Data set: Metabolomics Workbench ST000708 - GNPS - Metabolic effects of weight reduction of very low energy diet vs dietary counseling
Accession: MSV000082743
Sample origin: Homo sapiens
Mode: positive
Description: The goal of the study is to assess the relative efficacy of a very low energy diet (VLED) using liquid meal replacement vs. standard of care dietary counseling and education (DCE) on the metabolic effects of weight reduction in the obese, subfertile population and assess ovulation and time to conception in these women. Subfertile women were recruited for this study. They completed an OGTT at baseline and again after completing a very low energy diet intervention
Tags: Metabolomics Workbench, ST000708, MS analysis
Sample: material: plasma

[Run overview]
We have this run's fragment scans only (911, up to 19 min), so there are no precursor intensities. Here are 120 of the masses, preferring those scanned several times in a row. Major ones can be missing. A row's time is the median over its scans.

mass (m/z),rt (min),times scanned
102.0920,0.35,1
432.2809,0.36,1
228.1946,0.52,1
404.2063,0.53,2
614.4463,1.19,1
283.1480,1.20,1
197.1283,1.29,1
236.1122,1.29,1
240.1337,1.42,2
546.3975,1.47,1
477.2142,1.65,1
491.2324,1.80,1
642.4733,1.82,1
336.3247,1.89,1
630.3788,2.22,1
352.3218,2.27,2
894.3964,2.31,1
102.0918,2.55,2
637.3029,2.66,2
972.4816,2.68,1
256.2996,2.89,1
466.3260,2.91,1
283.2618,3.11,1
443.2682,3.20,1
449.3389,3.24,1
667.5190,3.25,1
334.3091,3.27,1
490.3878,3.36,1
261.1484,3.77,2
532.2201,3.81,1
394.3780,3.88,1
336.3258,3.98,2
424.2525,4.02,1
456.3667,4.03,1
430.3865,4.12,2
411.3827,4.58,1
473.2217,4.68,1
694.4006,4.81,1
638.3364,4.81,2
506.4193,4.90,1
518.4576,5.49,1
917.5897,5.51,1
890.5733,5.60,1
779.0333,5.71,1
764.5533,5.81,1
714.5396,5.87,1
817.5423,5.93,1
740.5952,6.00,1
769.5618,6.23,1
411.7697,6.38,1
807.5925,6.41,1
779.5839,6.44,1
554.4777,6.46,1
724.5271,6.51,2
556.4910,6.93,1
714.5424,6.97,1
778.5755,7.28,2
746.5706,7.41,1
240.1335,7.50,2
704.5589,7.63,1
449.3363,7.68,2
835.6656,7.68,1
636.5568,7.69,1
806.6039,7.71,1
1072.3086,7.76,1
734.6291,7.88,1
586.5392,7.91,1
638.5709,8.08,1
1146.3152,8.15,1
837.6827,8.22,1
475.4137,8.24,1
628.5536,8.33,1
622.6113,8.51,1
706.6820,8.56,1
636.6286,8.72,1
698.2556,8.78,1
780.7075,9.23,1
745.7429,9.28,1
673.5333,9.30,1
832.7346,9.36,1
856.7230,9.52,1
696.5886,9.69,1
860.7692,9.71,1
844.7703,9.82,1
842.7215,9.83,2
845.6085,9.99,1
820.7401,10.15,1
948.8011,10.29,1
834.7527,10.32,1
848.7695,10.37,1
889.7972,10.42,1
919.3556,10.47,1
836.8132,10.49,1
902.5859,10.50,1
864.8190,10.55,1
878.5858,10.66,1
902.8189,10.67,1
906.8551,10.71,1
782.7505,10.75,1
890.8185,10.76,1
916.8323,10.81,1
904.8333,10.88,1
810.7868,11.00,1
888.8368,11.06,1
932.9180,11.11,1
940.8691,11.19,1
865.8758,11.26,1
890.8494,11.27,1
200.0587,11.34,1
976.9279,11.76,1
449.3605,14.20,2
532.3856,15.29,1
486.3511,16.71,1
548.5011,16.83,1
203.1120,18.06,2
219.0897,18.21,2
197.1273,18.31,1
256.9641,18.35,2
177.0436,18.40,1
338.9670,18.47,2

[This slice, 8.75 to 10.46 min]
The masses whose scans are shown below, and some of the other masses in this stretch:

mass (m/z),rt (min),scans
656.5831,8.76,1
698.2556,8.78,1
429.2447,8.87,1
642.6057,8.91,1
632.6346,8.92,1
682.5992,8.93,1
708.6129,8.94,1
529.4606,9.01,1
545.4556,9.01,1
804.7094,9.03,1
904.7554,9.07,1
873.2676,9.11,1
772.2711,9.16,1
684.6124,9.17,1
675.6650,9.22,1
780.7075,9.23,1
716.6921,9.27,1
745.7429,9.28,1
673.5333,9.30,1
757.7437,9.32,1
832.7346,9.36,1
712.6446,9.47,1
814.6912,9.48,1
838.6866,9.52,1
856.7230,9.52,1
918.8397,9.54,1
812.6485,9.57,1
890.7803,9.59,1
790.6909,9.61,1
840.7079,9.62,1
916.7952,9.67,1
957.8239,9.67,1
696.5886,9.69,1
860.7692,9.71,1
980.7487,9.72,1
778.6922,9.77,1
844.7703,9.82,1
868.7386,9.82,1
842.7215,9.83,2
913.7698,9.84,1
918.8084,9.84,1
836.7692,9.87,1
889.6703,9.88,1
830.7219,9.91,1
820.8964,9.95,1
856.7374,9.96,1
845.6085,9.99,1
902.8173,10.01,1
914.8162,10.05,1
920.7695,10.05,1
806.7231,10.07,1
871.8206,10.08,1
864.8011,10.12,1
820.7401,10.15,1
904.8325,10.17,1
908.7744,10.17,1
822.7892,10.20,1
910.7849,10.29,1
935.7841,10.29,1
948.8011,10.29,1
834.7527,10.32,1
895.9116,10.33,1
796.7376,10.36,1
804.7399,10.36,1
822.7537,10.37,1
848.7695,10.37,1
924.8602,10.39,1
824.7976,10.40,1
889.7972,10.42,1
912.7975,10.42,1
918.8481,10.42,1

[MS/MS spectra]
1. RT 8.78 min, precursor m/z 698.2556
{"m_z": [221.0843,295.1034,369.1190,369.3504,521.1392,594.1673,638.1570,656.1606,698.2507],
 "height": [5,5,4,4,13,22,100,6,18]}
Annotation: Reads as siloxane background ion. This scan alone may not settle the call. Confidence 0.93.

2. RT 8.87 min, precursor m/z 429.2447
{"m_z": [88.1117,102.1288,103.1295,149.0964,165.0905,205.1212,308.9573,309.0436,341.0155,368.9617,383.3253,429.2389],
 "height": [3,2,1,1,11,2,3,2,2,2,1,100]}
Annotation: By mass alone: 149.0964 C10H13O+, 88.1117 C5H14N+. Formula: undetermined. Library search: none.

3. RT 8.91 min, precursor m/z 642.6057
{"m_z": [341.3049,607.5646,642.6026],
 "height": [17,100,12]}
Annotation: Best ion formula, uncertain: C39H80NO5+.
Peak assignments:
- m/z 642.6026 precursor
- m/z 607.5646 C39H75O4+ loss of H2O + NH3
- m/z 341.3049 C21H41O3+

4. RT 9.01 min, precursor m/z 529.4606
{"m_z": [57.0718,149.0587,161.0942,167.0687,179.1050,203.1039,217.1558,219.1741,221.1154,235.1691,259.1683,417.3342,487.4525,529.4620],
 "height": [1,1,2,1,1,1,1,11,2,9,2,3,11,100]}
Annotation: Best ion formula, uncertain: C35H61O3+. Confidence 0.66.
Peak assignments:
- m/z 529.4620 precursor
- m/z 487.4525 C33H59O2+ loss of C2H2O
- m/z 417.3342 C27H45O3+ loss of C8H16
- m/z 259.1683 C17H23O2+
- m/z 235.1691 C15H23O2+
- m/z 221.1154 C13H17O3+
- m/z 219.1741 C15H23O+
- m/z 149.0587 C9H9O2+
Chance of each structure for C35H60O3 [M+H]+:
- CCCCCCCCCCCCCCCCCCOC(=O)C=Cc1cc(C(C)(C)C)c(O)c(C(C)(C)C)c1, p=0.12
- other, p=0.88

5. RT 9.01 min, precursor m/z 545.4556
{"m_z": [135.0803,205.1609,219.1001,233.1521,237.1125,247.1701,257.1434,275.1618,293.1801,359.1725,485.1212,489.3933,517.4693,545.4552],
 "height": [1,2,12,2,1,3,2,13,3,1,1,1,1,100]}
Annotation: Best ion formula, uncertain: C35H61O4+. This scan alone may not settle the call. Confidence 0.84.
Peak assignments:
- m/z 545.4552 precursor
- m/z 489.3933 C31H53O4+ loss of C4H8
- m/z 247.1701 C16H23O2+
- m/z 237.1125 C13H17O4+
- m/z 233.1521 C15H21O2+
- m/z 219.1001 C13H15O3+
- m/z 135.0803 C9H11O+

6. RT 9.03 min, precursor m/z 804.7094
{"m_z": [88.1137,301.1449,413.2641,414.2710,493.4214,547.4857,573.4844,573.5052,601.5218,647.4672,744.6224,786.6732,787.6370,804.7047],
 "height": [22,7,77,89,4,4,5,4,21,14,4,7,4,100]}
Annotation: Best ion formula, uncertain: C50H94NO6+.

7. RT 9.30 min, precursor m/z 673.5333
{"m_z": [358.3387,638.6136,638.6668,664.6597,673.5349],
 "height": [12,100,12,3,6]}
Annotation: Reads as inorganic or metal-containing ion. Confidence 0.80.

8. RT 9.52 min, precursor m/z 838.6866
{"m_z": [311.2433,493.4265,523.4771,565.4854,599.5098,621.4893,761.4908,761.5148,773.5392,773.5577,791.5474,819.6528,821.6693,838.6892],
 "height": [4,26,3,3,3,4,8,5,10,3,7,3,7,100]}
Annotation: Best ion formula, uncertain: C53H92NO6+. This scan alone may not settle the call.

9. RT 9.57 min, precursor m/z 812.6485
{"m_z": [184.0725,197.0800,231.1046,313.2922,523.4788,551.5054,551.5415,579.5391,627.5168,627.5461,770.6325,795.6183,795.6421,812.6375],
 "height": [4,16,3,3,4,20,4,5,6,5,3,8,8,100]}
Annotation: Precursor loses NH3 to 795.6183. Formula: undetermined. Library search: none.

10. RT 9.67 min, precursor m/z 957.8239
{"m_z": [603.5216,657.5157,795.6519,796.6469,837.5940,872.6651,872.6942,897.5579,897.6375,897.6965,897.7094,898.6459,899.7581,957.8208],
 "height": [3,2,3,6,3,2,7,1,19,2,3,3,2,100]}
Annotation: Composition C59H109N2O7+; not identified further. This ion alone may not settle the call.

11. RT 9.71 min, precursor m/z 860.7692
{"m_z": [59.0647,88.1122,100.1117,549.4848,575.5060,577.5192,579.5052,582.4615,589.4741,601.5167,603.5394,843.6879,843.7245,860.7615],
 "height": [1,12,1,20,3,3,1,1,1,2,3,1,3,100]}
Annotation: By mass alone: 100.1117 C6H14N+, 88.1122 C5H14N+. Formula: undetermined. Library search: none.

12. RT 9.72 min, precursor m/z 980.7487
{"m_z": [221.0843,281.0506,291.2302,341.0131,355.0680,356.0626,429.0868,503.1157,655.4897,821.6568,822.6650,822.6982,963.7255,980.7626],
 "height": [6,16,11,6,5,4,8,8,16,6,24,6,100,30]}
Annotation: Best ion formula, uncertain: C58H103NNaO9+. This ion alone may not settle the call. Confidence 0.80.
Peak assignments:
- m/z 963.7255 C58H100NaO9+ loss of NH3
- m/z 822.6650 C51H91NaO6+•
- m/z 821.6568 C51H90NaO6+ loss of C7H13NO3
- m/z 281.0506 C10H12NNaO7+•

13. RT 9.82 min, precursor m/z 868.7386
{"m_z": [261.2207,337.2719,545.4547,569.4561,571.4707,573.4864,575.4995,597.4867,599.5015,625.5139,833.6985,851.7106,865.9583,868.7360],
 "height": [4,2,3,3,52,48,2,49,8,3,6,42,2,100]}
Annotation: Lipid: TG 52:6 (C55H94O6, [M+NH4]+).
Peak assignments:
- m/z 868.7360 precursor
- m/z 851.7106 C55H95O6+ loss of NH3
- m/z 833.6985 C55H93O5+ loss of H2O + NH3
- m/z 625.5139 C41H69O4+
- m/z 599.5015 C39H67O4+
- m/z 597.4867 C39H65O4+
- m/z 573.4864 C37H65O4+
- m/z 571.4707 C37H63O4+
- m/z 569.4561 C37H61O4+
- m/z 545.4547 C35H61O4+
- m/z 261.2207 C18H29O+

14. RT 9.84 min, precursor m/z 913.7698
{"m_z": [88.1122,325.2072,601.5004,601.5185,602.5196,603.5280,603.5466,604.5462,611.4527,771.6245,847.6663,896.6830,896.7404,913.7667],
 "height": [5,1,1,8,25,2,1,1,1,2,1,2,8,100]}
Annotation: Composition C57H102NO7+; not identified further. The selected precursor is its M+1 isotope peak.

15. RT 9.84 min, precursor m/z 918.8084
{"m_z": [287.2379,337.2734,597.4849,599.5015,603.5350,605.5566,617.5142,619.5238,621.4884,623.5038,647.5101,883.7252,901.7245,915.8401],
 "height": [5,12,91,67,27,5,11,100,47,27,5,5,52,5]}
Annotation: Best ion formula, uncertain: C57H108NO7+.

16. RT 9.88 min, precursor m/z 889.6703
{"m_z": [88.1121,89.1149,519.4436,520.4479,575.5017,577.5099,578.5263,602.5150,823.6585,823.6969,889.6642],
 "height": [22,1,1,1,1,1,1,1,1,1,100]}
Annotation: Comes out with scan 13, and together they fit one molecule, C55H94O6, as [M+NH4]+ there and [M+K]+ here. That would make the ion C55H94KO6+.

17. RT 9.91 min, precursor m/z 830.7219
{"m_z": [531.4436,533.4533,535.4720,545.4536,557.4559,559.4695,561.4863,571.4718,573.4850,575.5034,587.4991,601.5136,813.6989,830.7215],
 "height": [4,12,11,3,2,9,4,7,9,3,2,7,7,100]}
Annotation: triacylglycerol; TG 49:4; C52H92O6; [M+NH4]+. Only the total of carbons and double bonds is known.
Peak assignments:
- m/z 830.7215 precursor
- m/z 813.6989 C52H93O6+ loss of NH3
- m/z 587.4991 C38H67O4+
- m/z 575.5034 C37H67O4+
- m/z 573.4850 C37H65O4+
- m/z 571.4718 C37H63O4+
- m/z 561.4863 C36H65O4+
- m/z 559.4695 C36H63O4+
- m/z 557.4559 C36H61O4+
- m/z 545.4536 C35H61O4+
- m/z 535.4720 C34H63O4+
- m/z 533.4533 C34H61O4+

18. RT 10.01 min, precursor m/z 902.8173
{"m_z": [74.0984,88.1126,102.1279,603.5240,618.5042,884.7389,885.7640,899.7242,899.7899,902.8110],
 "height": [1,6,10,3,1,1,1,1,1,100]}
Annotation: Composition C57H108NO6+; not identified further. Confidence 0.98.
Peak assignments:
- m/z 902.8110 precursor
- m/z 618.5042 C38H68NO5+
- m/z 603.5240 C38H69NO4+•

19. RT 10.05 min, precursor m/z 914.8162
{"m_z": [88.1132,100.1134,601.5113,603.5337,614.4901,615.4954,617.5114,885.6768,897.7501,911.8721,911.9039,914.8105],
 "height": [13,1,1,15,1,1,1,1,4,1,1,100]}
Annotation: Best ion formula, uncertain: C58H108NO6+. This scan alone may not settle the call.

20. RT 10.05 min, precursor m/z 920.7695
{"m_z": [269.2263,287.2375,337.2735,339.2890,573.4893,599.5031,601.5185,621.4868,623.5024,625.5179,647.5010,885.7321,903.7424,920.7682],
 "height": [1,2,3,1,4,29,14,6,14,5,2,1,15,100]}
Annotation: [M+NH4]+ of TG 56:8, C59H98O6 (rule-based lipid annotation).
Peak assignments:
- m/z 920.7682 precursor
- m/z 903.7424 C59H99O6+ loss of NH3
- m/z 885.7321 C59H97O5+ loss of H2O + NH3
- m/z 647.5010 C43H67O4+
- m/z 625.5179 C41H69O4+
- m/z 623.5024 C41H67O4+
- m/z 621.4868 C41H65O4+
- m/z 601.5185 C39H69O4+
- m/z 599.5031 C39H67O4+
- m/z 339.2890 C21H39O3+
- m/z 337.2735 C21H37O3+
- m/z 287.2375 C20H31O+
- m/z 269.2263 C20H29+

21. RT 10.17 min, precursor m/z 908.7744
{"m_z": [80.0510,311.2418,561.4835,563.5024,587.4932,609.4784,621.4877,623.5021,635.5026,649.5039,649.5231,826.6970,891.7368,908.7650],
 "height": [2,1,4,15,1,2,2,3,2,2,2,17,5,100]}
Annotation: Level 3: TG 55:7 | C58H98O6 | [M+NH4]+.
Peak assignments:
- m/z 908.7650 precursor
- m/z 891.7368 C58H99O6+ loss of NH3
- m/z 649.5231 C39H71NO6+•
- m/z 635.5026 C42H67O4+
- m/z 623.5021 C41H67O4+
- m/z 621.4877 C41H65O4+
- m/z 563.5024 C36H67O4+
- m/z 561.4835 C36H65O4+

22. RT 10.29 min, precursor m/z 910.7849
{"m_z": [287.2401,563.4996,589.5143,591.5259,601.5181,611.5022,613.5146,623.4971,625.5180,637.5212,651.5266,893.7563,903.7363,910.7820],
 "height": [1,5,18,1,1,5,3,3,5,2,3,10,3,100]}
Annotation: Lipid: TG 55:6 (C58H100O6, [M+NH4]+).
Peak assignments:
- m/z 910.7820 precursor
- m/z 893.7563 C58H101O6+ loss of NH3
- m/z 637.5212 C42H69O4+
- m/z 625.5180 C41H69O4+
- m/z 613.5146 C40H69O4+
- m/z 611.5022 C40H67O4+
- m/z 601.5181 C39H69O4+
- m/z 589.5143 C38H69O4+
- m/z 563.4996 C36H67O4+

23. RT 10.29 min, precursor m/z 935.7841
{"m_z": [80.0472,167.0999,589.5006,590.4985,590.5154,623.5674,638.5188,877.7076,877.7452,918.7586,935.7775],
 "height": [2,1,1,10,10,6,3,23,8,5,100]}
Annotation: Best ion formula, uncertain: C60H104NO6+. The selected precursor is its M+1 isotope peak.

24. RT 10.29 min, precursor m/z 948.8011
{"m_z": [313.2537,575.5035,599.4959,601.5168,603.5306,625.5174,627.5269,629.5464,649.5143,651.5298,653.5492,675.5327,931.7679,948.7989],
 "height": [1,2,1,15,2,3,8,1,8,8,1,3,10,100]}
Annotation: Level 3: TG 58:8 | C61H102O6 | [M+NH4]+.
Peak assignments:
- m/z 948.7989 precursor
- m/z 931.7679 C61H103O6+ loss of NH3
- m/z 675.5327 C45H71O4+
- m/z 653.5492 C43H73O4+
- m/z 651.5298 C43H71O4+
- m/z 649.5143 C43H69O4+
- m/z 629.5464 C41H73O4+
- m/z 625.5174 C41H69O4+
- m/z 603.5306 C39H71O4+
- m/z 601.5168 C39H69O4+
- m/z 575.5035 C37H67O4+
- m/z 313.2537 C22H33O+

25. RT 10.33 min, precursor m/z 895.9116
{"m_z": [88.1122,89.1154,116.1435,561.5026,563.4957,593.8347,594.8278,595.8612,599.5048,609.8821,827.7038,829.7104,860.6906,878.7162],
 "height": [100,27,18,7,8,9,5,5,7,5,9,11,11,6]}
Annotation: By mass alone: 116.1435 C7H18N+, 88.1122 C5H14N+. Formula: undetermined. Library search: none.

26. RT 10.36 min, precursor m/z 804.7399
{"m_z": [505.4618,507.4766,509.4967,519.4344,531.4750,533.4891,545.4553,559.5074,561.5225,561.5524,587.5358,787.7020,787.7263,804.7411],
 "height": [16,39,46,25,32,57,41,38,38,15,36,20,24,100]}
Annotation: Best ion formula, uncertain: C51H98NO5+.
Peak assignments:
- m/z 804.7411 precursor
- m/z 587.5358 C39H71O3+
- m/z 561.5225 C37H69O3+
- m/z 559.5074 C37H67O3+
- m/z 533.4891 C35H65O3+
- m/z 531.4750 C35H63O3+
- m/z 507.4766 C33H63O3+
- m/z 505.4618 C33H61O3+

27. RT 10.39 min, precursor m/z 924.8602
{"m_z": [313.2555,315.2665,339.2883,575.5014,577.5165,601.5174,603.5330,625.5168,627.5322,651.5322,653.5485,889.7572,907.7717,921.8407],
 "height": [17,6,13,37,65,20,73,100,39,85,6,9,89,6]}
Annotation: Best ion formula, uncertain: C57H114NO7+. This ion alone may not settle the call. Much of the strong signal is not assigned to this ion.

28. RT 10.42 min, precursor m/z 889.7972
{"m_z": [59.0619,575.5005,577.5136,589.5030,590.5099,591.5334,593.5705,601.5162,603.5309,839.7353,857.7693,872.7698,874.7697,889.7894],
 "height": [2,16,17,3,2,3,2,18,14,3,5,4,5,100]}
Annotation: Best ion formula, uncertain: C55H105N2O6+. This ion alone may not settle the call. Confidence 0.90.
Peak assignments:
- m/z 889.7894 precursor
- m/z 874.7697 C54H102N2O6+•
- m/z 872.7698 C55H102NO6+ loss of NH3
- m/z 857.7693 C54H101N2O5+ loss of CH4O
- m/z 839.7353 C54H97NO5+•
- m/z 590.5099 C37H68NO4+
- m/z 589.5030 C37H67NO4+•
- m/z 577.5136 C32H69N2O6+

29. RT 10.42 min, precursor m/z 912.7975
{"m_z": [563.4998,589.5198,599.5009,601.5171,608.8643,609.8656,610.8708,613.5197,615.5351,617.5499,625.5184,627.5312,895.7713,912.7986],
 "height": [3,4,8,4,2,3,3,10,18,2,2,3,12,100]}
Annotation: [M+NH4]+ of TG 55:5, C58H102O6 (rule-based lipid annotation).
Peak assignments:
- m/z 912.7986 precursor
- m/z 895.7713 C58H103O6+ loss of NH3
- m/z 627.5312 C41H71O4+
- m/z 625.5184 C41H69O4+
- m/z 617.5499 C40H73O4+
- m/z 615.5351 C40H71O4+
- m/z 613.5197 C40H69O4+
- m/z 601.5171 C39H69O4+
- m/z 599.5009 C39H67O4+
- m/z 589.5198 C38H69O4+
- m/z 563.4998 C36H67O4+

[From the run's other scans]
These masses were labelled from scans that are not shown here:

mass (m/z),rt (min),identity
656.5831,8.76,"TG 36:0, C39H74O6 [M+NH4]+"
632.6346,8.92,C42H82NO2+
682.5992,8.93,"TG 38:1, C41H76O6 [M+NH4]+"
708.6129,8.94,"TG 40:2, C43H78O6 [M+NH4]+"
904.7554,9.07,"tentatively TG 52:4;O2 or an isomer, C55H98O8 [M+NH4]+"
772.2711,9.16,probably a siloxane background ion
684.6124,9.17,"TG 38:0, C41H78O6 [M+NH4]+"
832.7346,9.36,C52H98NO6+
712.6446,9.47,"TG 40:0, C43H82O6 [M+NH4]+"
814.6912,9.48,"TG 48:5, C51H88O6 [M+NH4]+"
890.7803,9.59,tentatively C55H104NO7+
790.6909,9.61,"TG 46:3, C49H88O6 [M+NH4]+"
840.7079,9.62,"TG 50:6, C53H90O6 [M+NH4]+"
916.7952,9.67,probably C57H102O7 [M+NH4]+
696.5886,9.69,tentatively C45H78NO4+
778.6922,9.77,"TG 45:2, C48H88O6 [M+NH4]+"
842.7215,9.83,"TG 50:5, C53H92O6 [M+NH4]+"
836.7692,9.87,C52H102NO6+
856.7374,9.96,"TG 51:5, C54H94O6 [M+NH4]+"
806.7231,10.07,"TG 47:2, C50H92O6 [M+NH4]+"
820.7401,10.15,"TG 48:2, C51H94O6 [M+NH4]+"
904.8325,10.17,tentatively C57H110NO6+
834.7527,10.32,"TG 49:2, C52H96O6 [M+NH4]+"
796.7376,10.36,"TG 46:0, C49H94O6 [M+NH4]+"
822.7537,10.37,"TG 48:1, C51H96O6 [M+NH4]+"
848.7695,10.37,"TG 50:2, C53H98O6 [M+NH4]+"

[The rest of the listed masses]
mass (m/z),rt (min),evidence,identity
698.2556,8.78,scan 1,probably a siloxane background ion
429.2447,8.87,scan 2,not assigned
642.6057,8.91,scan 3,tentatively C39H80NO5+
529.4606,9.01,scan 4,tentatively C35H61O3+
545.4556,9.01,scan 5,tentatively C35H61O4+
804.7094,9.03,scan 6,tentatively C50H94NO6+
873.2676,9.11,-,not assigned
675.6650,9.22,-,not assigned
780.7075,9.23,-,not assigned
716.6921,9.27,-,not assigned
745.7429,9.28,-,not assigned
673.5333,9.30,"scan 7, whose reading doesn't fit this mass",not assigned
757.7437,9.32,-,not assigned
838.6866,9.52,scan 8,tentatively C53H92NO6+
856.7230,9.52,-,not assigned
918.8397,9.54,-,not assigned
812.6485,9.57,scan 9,not assigned
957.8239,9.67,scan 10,probably C59H109N2O7+
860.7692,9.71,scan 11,not assigned
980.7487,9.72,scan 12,tentatively C58H103NNaO9+
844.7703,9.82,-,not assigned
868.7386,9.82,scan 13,"TG 52:6, C55H94O6 [M+NH4]+"
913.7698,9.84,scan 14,perhaps an isotope peak of C57H102NO7+
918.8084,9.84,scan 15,tentatively C57H108NO7+
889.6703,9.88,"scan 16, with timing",probably [M+K]+ of the molecule that gives 868.7386 (TG 52:6)
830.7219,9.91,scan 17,"TG 49:4, C52H92O6 [M+NH4]+"
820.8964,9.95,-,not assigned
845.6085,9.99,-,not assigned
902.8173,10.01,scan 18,C57H108NO6+
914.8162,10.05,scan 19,tentatively C58H108NO6+
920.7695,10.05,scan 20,"TG 56:8, C59H98O6 [M+NH4]+"
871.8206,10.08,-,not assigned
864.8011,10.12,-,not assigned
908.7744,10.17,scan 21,"TG 55:7, C58H98O6 [M+NH4]+"
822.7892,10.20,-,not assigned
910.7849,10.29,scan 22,"TG 55:6, C58H100O6 [M+NH4]+"
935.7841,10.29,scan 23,perhaps an isotope peak of C60H104NO6+
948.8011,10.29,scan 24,"TG 58:8, C61H102O6 [M+NH4]+"
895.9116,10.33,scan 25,not assigned
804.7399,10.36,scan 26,tentatively C51H98NO5+
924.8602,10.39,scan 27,tentatively C57H114NO7+ (the spectrum may be mixed)
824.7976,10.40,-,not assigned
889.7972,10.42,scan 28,tentatively C55H105N2O6+
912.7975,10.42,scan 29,"TG 55:5, C58H102O6 [M+NH4]+"
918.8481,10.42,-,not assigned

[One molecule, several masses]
- At 9.82 min, 2 masses probably come from one molecule, TG 52:6 (C55H94O6): 868.7386 [M+NH4]+ and 889.6703 [M+K]+.